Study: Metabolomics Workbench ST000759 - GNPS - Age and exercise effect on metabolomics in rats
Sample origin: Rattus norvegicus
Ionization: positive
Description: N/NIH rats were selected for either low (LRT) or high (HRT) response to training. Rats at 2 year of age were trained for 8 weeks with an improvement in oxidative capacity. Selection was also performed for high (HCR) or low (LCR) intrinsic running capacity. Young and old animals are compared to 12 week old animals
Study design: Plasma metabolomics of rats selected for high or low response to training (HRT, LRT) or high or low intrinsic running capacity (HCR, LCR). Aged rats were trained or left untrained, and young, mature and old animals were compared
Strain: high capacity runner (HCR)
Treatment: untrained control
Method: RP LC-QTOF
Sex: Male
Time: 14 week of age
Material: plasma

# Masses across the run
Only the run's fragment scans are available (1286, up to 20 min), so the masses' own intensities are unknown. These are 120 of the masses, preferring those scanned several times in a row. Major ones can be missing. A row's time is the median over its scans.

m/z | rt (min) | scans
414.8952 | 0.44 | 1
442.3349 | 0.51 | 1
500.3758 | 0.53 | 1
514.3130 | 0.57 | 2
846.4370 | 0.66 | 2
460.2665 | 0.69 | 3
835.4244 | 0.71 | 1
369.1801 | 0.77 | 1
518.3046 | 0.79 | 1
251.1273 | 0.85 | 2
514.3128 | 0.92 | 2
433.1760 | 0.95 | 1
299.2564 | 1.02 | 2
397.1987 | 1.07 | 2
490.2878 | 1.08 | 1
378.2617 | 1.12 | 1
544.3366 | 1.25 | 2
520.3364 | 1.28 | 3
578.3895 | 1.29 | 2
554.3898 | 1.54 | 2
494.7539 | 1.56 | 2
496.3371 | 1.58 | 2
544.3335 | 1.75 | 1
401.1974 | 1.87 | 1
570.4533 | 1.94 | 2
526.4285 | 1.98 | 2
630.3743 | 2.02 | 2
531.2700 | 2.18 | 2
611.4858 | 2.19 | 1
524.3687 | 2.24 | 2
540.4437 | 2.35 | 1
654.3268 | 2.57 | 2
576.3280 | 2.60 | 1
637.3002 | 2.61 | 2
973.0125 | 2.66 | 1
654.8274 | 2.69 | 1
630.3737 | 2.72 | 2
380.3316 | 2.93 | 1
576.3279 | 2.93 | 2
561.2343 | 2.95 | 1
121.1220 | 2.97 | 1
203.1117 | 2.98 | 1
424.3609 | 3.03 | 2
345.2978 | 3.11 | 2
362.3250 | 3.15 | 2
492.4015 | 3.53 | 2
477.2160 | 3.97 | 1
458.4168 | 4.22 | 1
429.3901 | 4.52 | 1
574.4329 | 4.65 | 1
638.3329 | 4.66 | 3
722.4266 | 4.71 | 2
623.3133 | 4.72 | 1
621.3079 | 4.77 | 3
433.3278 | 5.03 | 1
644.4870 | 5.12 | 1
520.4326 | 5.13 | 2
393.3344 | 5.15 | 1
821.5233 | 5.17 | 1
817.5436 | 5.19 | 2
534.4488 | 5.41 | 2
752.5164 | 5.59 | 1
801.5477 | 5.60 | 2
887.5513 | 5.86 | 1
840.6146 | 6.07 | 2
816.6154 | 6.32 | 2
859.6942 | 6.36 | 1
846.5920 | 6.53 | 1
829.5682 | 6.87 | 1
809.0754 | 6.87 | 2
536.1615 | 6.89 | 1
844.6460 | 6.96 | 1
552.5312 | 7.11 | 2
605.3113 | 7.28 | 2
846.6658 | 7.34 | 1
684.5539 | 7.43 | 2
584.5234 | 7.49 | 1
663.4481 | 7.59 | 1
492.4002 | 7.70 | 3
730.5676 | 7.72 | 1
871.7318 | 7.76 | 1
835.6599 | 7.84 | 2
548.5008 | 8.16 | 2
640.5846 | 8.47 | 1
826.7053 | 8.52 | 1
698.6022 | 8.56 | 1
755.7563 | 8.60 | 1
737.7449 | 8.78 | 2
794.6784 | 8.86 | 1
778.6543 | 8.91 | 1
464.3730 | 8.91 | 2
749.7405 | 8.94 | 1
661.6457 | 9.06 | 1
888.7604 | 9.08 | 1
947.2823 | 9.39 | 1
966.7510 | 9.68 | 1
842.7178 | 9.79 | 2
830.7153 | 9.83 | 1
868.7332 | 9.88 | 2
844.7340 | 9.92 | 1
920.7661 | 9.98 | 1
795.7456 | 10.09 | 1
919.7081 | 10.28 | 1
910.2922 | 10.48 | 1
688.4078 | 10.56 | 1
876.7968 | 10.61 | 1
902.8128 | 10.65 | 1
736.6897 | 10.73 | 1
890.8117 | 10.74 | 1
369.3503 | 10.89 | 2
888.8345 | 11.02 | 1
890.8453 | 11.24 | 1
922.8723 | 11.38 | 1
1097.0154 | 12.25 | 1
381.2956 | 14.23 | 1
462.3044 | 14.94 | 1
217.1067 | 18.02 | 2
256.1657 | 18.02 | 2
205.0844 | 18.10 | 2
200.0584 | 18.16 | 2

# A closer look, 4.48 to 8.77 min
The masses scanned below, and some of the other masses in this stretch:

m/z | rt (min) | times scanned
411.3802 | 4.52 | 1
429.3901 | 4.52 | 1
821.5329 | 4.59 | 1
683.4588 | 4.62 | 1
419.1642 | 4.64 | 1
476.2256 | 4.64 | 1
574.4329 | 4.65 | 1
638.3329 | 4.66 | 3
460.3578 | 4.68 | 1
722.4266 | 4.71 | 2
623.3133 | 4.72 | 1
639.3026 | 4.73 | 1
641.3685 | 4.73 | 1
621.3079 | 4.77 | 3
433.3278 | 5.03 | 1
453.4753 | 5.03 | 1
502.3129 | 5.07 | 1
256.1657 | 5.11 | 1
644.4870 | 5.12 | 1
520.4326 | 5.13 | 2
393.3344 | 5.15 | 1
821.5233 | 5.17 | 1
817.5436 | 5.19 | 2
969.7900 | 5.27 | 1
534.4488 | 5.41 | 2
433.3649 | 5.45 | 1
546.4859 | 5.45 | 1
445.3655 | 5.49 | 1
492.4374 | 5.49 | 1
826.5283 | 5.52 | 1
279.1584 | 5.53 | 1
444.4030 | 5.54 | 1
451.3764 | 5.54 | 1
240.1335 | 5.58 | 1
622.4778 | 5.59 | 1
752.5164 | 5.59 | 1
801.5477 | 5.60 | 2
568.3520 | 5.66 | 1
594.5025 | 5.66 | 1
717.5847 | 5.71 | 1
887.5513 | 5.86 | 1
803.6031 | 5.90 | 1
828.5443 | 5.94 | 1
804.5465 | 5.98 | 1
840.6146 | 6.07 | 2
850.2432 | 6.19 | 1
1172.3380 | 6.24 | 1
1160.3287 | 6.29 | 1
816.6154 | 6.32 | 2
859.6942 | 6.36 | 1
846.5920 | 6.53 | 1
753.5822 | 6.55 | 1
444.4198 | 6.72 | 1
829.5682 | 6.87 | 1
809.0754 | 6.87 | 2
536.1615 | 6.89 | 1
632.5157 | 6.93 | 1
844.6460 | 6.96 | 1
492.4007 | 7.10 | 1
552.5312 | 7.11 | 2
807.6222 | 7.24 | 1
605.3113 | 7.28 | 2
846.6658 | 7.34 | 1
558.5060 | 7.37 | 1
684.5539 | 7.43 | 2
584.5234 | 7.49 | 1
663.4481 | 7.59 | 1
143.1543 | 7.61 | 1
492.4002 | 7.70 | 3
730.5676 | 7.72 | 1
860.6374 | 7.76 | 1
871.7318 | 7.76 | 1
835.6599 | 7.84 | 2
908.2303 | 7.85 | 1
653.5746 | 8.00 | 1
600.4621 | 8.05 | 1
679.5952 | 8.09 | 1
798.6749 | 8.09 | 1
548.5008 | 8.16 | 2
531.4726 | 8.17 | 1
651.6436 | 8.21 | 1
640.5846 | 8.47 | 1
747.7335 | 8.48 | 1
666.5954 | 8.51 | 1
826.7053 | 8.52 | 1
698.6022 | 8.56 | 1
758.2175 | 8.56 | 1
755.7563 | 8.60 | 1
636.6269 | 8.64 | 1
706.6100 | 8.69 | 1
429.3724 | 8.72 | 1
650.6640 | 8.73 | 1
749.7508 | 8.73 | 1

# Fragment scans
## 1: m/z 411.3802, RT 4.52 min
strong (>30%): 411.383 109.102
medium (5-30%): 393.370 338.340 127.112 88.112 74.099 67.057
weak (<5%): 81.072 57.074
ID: Composition C26H51O3+; not identified further. Another ion of the same compound would help confirm this. Estimated probability 0.95.

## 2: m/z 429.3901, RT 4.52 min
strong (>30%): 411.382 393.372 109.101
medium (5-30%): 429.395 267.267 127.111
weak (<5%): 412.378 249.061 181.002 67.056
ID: Ion C26H53O4+, likely [M+H]+ of C26H52O4; structure open. Estimated probability 1.00.

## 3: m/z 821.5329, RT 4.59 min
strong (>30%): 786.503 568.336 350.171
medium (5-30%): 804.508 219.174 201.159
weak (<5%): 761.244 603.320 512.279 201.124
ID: Precursor loses NH3 to 804.508, H2O + NH3 to 786.503. Formula: undetermined. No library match.

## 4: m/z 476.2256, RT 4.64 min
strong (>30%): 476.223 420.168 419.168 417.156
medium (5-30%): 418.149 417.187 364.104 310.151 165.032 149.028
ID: Precursor loses C4H8 to 420.168, C3H9N to 417.156. Formula: undetermined. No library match.

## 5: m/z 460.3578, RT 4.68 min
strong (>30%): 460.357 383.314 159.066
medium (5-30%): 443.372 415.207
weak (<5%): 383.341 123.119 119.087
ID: Ranked ion formulas (unconfirmed): C25H50NO6+ 0.20. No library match.

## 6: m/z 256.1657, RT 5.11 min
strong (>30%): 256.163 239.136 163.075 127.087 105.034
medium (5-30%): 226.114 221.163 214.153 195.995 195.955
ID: Small ions: 127.087 C6H11N2O+. Formula: undetermined. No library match.

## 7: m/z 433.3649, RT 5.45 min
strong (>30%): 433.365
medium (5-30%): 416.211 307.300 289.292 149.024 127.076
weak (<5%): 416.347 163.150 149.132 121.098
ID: Tentative composition C28H49O3+. A better scan would help confirm this.

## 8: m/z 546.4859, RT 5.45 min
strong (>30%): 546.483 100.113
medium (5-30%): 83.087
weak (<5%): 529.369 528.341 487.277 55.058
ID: Small ions: 100.113 C6H14N+, 83.087 C6H11+. Ranked ion formulas (unconfirmed): C35H64NO3+ 0.69. The first would be C35H63NO3 as [M+H]+. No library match.

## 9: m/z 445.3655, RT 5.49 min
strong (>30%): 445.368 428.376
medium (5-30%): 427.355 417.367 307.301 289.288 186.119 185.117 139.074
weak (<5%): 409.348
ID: Precursor loses 2 H2O to 409.348. Tentative composition C29H49O3+. A better scan would help confirm this.

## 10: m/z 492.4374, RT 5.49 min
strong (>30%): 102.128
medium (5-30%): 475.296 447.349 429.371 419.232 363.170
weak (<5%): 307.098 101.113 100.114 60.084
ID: Tentative composition C31H58NO3+. Estimated probability 0.78.

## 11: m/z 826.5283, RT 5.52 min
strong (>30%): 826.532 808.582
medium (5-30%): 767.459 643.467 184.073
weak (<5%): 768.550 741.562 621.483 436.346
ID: Precursor loses C3H9N to 767.459. Composition C46H78NNaO8P+; not identified further.

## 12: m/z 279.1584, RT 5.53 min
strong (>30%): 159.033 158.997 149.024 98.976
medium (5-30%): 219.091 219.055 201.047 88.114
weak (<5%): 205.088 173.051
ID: Reads as calcium adduct ion (CaC10H27N2O4+). Estimated probability 0.73.

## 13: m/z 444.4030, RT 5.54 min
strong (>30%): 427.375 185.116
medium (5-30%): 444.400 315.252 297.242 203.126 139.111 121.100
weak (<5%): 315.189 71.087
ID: Composition C26H54NO4+; not identified further. Another ion of the same compound would help confirm this.

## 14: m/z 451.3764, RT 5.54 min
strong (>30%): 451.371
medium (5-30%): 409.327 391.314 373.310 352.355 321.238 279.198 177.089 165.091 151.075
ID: Formula: undetermined. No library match.

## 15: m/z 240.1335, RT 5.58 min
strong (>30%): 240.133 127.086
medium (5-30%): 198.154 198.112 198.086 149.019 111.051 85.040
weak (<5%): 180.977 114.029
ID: Small ions: 85.040 C3H5N2O+. Ranked ion formulas (unconfirmed): C11H18N3O3+ 0.71. The first would be C11H17N3O3 as [M+H]+. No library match.

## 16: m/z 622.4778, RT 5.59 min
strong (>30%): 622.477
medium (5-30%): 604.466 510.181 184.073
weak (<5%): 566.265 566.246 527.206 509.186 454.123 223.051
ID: Ion C33H69NO7P+, likely [M+H]+ of C33H68NO7P; structure open. Estimated probability 1.00. Class: Glycerophospholipids.

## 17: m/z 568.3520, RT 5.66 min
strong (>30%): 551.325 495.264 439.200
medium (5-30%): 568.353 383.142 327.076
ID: Ion C34H51NO4P+, likely [M+NH4]+ of C34H47O4P; structure open.

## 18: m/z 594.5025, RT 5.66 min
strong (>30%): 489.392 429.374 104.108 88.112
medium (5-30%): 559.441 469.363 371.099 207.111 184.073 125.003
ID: Tentative composition C36H68NO5+. A better scan would help confirm this.

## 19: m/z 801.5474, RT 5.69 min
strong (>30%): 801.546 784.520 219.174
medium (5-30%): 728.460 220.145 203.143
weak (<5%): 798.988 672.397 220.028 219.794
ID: Tentatively Irganox 3114, CC(C)(C)c1cc(Cn2c(=O)n(Cc3cc(C(C)(C)C)c(O)c(C(C)(C)C)c3)c(=O)n(Cc3cc(C(C)(C)C)c(O)c(C(C)(C)C)c3)c2=O)cc(C(C)(C)C)c1O (C48H69N3O6, [M+NH4]+). Estimated probability 0.66.
Possible structures for C48H69N3O6 [M+NH4]+ (probability):
Irganox 3114, CC(C)(C)c1cc(Cn2c(=O)n(Cc3cc(C(C)(C)C)c(O)c(C(C)(C)C)c3)c(=O)n(Cc3cc(C(C)(C)C)c(O)c(C(C)(C)C)c3)c2=O)cc(C(C)(C)C)c1O, p=66%
other, p=34%

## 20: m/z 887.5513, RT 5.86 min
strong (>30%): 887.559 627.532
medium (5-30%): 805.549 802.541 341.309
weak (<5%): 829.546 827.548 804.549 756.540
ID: Tentatively the lipid PI 38:4 (C47H83O13P, [M+H]+). Estimated probability 0.58.

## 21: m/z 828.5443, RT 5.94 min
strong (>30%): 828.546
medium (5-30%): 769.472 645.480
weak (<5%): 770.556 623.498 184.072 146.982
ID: Precursor loses C3H9N to 769.472. Composition C46H80NNaO8P+; not identified further.

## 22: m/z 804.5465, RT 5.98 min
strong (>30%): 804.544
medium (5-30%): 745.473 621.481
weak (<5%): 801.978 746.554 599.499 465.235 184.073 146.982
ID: Formula: undetermined. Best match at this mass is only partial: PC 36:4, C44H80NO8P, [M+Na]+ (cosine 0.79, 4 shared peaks).

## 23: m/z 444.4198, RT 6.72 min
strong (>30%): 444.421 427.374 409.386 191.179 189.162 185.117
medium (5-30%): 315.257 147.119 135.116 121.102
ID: Precursor loses H2O + NH3 to 409.386. Small ions: 121.102 C9H13+. Formula: undetermined. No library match.

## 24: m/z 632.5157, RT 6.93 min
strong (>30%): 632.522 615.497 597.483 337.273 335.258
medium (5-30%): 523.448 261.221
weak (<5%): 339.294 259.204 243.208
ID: Precursor loses H2O + NH3 to 597.483. Composition C39H70NO5+; not identified further. Estimated probability 1.00.

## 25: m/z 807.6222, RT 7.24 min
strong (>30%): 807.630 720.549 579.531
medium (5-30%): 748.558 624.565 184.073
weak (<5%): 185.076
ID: Precursor loses C3H9N to 748.558. Composition C45H89N2NaO6P+; not identified further.

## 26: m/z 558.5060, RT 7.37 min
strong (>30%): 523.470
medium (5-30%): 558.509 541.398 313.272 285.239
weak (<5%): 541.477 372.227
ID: Tentative composition C33H68NO5+.

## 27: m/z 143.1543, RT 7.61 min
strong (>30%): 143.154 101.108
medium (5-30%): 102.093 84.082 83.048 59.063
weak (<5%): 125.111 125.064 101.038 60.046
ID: Precursor loses C3H6 to 101.108, C3H9N to 84.082. Ion C8H19N2+, likely [M+H]+ of C8H18N2; structure open. Estimated probability 0.86.
Possible structures for C8H18N2 [M+H]+ (probability):
N,N'-di(propan-2-yl)ethene-1,2-diamine, CC(C)NC=CNC(C)C, p=6%
N,N'-di(propan-2-yl)ethanimidamide, CC(=NC(C)C)NC(C)C, p=6%
other, p=88%

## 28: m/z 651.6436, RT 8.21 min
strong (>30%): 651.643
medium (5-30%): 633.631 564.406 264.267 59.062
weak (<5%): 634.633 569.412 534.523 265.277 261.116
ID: Small ions: 59.062 C2H7N2+. Formula: undetermined. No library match.

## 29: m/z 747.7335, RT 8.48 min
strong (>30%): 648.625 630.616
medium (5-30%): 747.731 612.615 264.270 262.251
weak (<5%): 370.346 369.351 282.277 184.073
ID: Tentatively the lipid Cer 48:3;O2 (C48H91NO3, [M+NH4]+). Estimated probability 0.63.

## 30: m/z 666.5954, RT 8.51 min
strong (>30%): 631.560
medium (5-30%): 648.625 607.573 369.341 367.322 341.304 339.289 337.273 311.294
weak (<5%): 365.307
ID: Precursor loses H2O + NH3 to 631.560. Tentative composition C41H80NO5+. A better scan would help confirm this.

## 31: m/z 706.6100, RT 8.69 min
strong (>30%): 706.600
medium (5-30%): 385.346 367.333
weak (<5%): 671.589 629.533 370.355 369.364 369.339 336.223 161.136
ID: Tentative composition C47H80NO3+. Estimated probability 0.83.

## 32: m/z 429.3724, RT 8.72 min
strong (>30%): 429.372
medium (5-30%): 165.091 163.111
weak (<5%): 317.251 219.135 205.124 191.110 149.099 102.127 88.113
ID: Tentative composition C29H49O2+. Estimated probability 0.54.

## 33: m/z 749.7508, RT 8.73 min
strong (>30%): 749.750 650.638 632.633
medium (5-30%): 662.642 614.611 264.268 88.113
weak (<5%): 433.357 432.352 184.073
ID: Tentatively the lipid Cer 48:2;O2 (C48H93NO3, [M+NH4]+). A better scan would help confirm this. Estimated probability 0.61.

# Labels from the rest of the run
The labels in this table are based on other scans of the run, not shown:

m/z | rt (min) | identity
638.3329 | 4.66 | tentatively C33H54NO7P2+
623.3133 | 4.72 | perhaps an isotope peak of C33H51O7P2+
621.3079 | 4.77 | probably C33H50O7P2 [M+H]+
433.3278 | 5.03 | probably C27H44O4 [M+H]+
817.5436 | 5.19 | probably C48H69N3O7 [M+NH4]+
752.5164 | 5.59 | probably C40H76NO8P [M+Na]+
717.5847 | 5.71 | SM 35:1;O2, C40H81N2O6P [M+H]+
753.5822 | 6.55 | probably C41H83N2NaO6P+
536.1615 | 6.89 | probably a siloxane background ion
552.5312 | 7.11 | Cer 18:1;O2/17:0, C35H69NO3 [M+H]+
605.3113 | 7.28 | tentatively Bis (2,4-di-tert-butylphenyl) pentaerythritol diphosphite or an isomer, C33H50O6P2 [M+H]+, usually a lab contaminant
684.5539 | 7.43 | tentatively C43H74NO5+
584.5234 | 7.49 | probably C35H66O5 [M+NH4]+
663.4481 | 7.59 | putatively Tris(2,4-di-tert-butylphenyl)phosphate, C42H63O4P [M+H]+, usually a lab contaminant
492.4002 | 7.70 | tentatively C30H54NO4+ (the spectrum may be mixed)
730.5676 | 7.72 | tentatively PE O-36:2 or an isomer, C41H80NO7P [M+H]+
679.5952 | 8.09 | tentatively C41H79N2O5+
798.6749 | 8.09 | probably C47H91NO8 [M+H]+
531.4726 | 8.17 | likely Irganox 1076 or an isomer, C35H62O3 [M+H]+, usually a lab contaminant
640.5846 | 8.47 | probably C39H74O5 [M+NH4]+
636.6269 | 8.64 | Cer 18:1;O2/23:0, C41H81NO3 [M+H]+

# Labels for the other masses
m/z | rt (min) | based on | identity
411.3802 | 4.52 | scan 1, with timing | probably [M+H-H2O]+ of the molecule that gives 429.3901 (C26H52O4)
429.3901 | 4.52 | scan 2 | probably C26H52O4 [M+H]+
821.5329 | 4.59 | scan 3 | unknown
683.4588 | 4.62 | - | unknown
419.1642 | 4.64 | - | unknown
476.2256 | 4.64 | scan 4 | unknown
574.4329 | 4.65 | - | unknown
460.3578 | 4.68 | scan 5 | unknown
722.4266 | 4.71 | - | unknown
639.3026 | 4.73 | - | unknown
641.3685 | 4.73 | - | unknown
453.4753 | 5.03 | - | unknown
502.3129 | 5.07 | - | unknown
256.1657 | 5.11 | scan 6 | unknown
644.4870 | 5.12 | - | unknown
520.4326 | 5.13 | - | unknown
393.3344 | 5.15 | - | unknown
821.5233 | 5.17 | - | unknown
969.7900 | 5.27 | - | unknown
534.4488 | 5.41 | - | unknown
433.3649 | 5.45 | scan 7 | tentatively C28H49O3+
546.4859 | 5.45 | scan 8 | unknown
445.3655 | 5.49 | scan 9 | tentatively C29H49O3+
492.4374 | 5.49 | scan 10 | tentatively C31H58NO3+
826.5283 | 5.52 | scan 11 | probably C46H78NNaO8P+
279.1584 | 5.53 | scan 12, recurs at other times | probably a calcium adduct ion (perhaps background, or a peak's tail)
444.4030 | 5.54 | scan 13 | probably C26H54NO4+
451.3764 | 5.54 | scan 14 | unknown
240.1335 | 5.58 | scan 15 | unknown
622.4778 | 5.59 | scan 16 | probably C33H68NO7P [M+H]+
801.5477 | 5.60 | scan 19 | tentatively Irganox 3114, C48H69N3O6 [M+NH4]+, usually a lab contaminant
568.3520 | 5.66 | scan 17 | probably C34H47O4P [M+NH4]+
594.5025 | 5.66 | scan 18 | tentatively C36H68NO5+
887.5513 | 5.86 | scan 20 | tentatively PI 38:4, C47H83O13P [M+H]+
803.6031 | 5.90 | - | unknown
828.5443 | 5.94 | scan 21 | probably C46H80NNaO8P+
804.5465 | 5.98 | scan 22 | unknown
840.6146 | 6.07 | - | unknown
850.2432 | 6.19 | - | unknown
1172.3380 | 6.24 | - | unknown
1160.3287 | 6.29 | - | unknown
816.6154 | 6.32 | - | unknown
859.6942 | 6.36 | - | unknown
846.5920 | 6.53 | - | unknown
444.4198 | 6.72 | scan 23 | unknown
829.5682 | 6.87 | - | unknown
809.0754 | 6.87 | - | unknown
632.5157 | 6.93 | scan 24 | C39H70NO5+
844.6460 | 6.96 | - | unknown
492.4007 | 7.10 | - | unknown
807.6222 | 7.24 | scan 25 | probably C45H89N2NaO6P+
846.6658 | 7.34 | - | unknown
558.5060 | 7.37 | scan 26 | tentatively C33H68NO5+
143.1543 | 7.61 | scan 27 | probably C8H18N2 [M+H]+
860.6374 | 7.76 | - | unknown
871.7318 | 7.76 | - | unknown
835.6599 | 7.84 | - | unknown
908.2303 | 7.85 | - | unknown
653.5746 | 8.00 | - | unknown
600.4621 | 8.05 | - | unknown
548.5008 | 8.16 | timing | probably [M+NH4]+ of the molecule that gives 531.4726 (likely Irganox 1076 or an isomer), usually a lab contaminant
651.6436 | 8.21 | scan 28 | unknown
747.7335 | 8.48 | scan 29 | tentatively Cer 48:3;O2, C48H91NO3 [M+NH4]+
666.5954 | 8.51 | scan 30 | tentatively C41H80NO5+
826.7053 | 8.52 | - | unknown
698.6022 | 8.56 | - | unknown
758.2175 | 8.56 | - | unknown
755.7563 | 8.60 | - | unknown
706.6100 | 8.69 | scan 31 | tentatively C47H80NO3+
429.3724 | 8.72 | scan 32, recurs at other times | tentatively C29H49O2+ (perhaps background, or a peak's tail)
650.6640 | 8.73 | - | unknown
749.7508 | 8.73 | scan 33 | tentatively Cer 48:2;O2, C48H93NO3 [M+NH4]+

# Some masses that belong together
- At 4.52 min, 2 masses probably come from one molecule, C26H52O4: 429.3901 [M+H]+ and 411.3802 [M+H-H2O]+.
- At 8.17 min, 2 masses probably come from one molecule, likely Irganox 1076 or an isomer (C35H62O3), usually a lab contaminant: 531.4726 [M+H]+ and 548.5008 [M+NH4]+.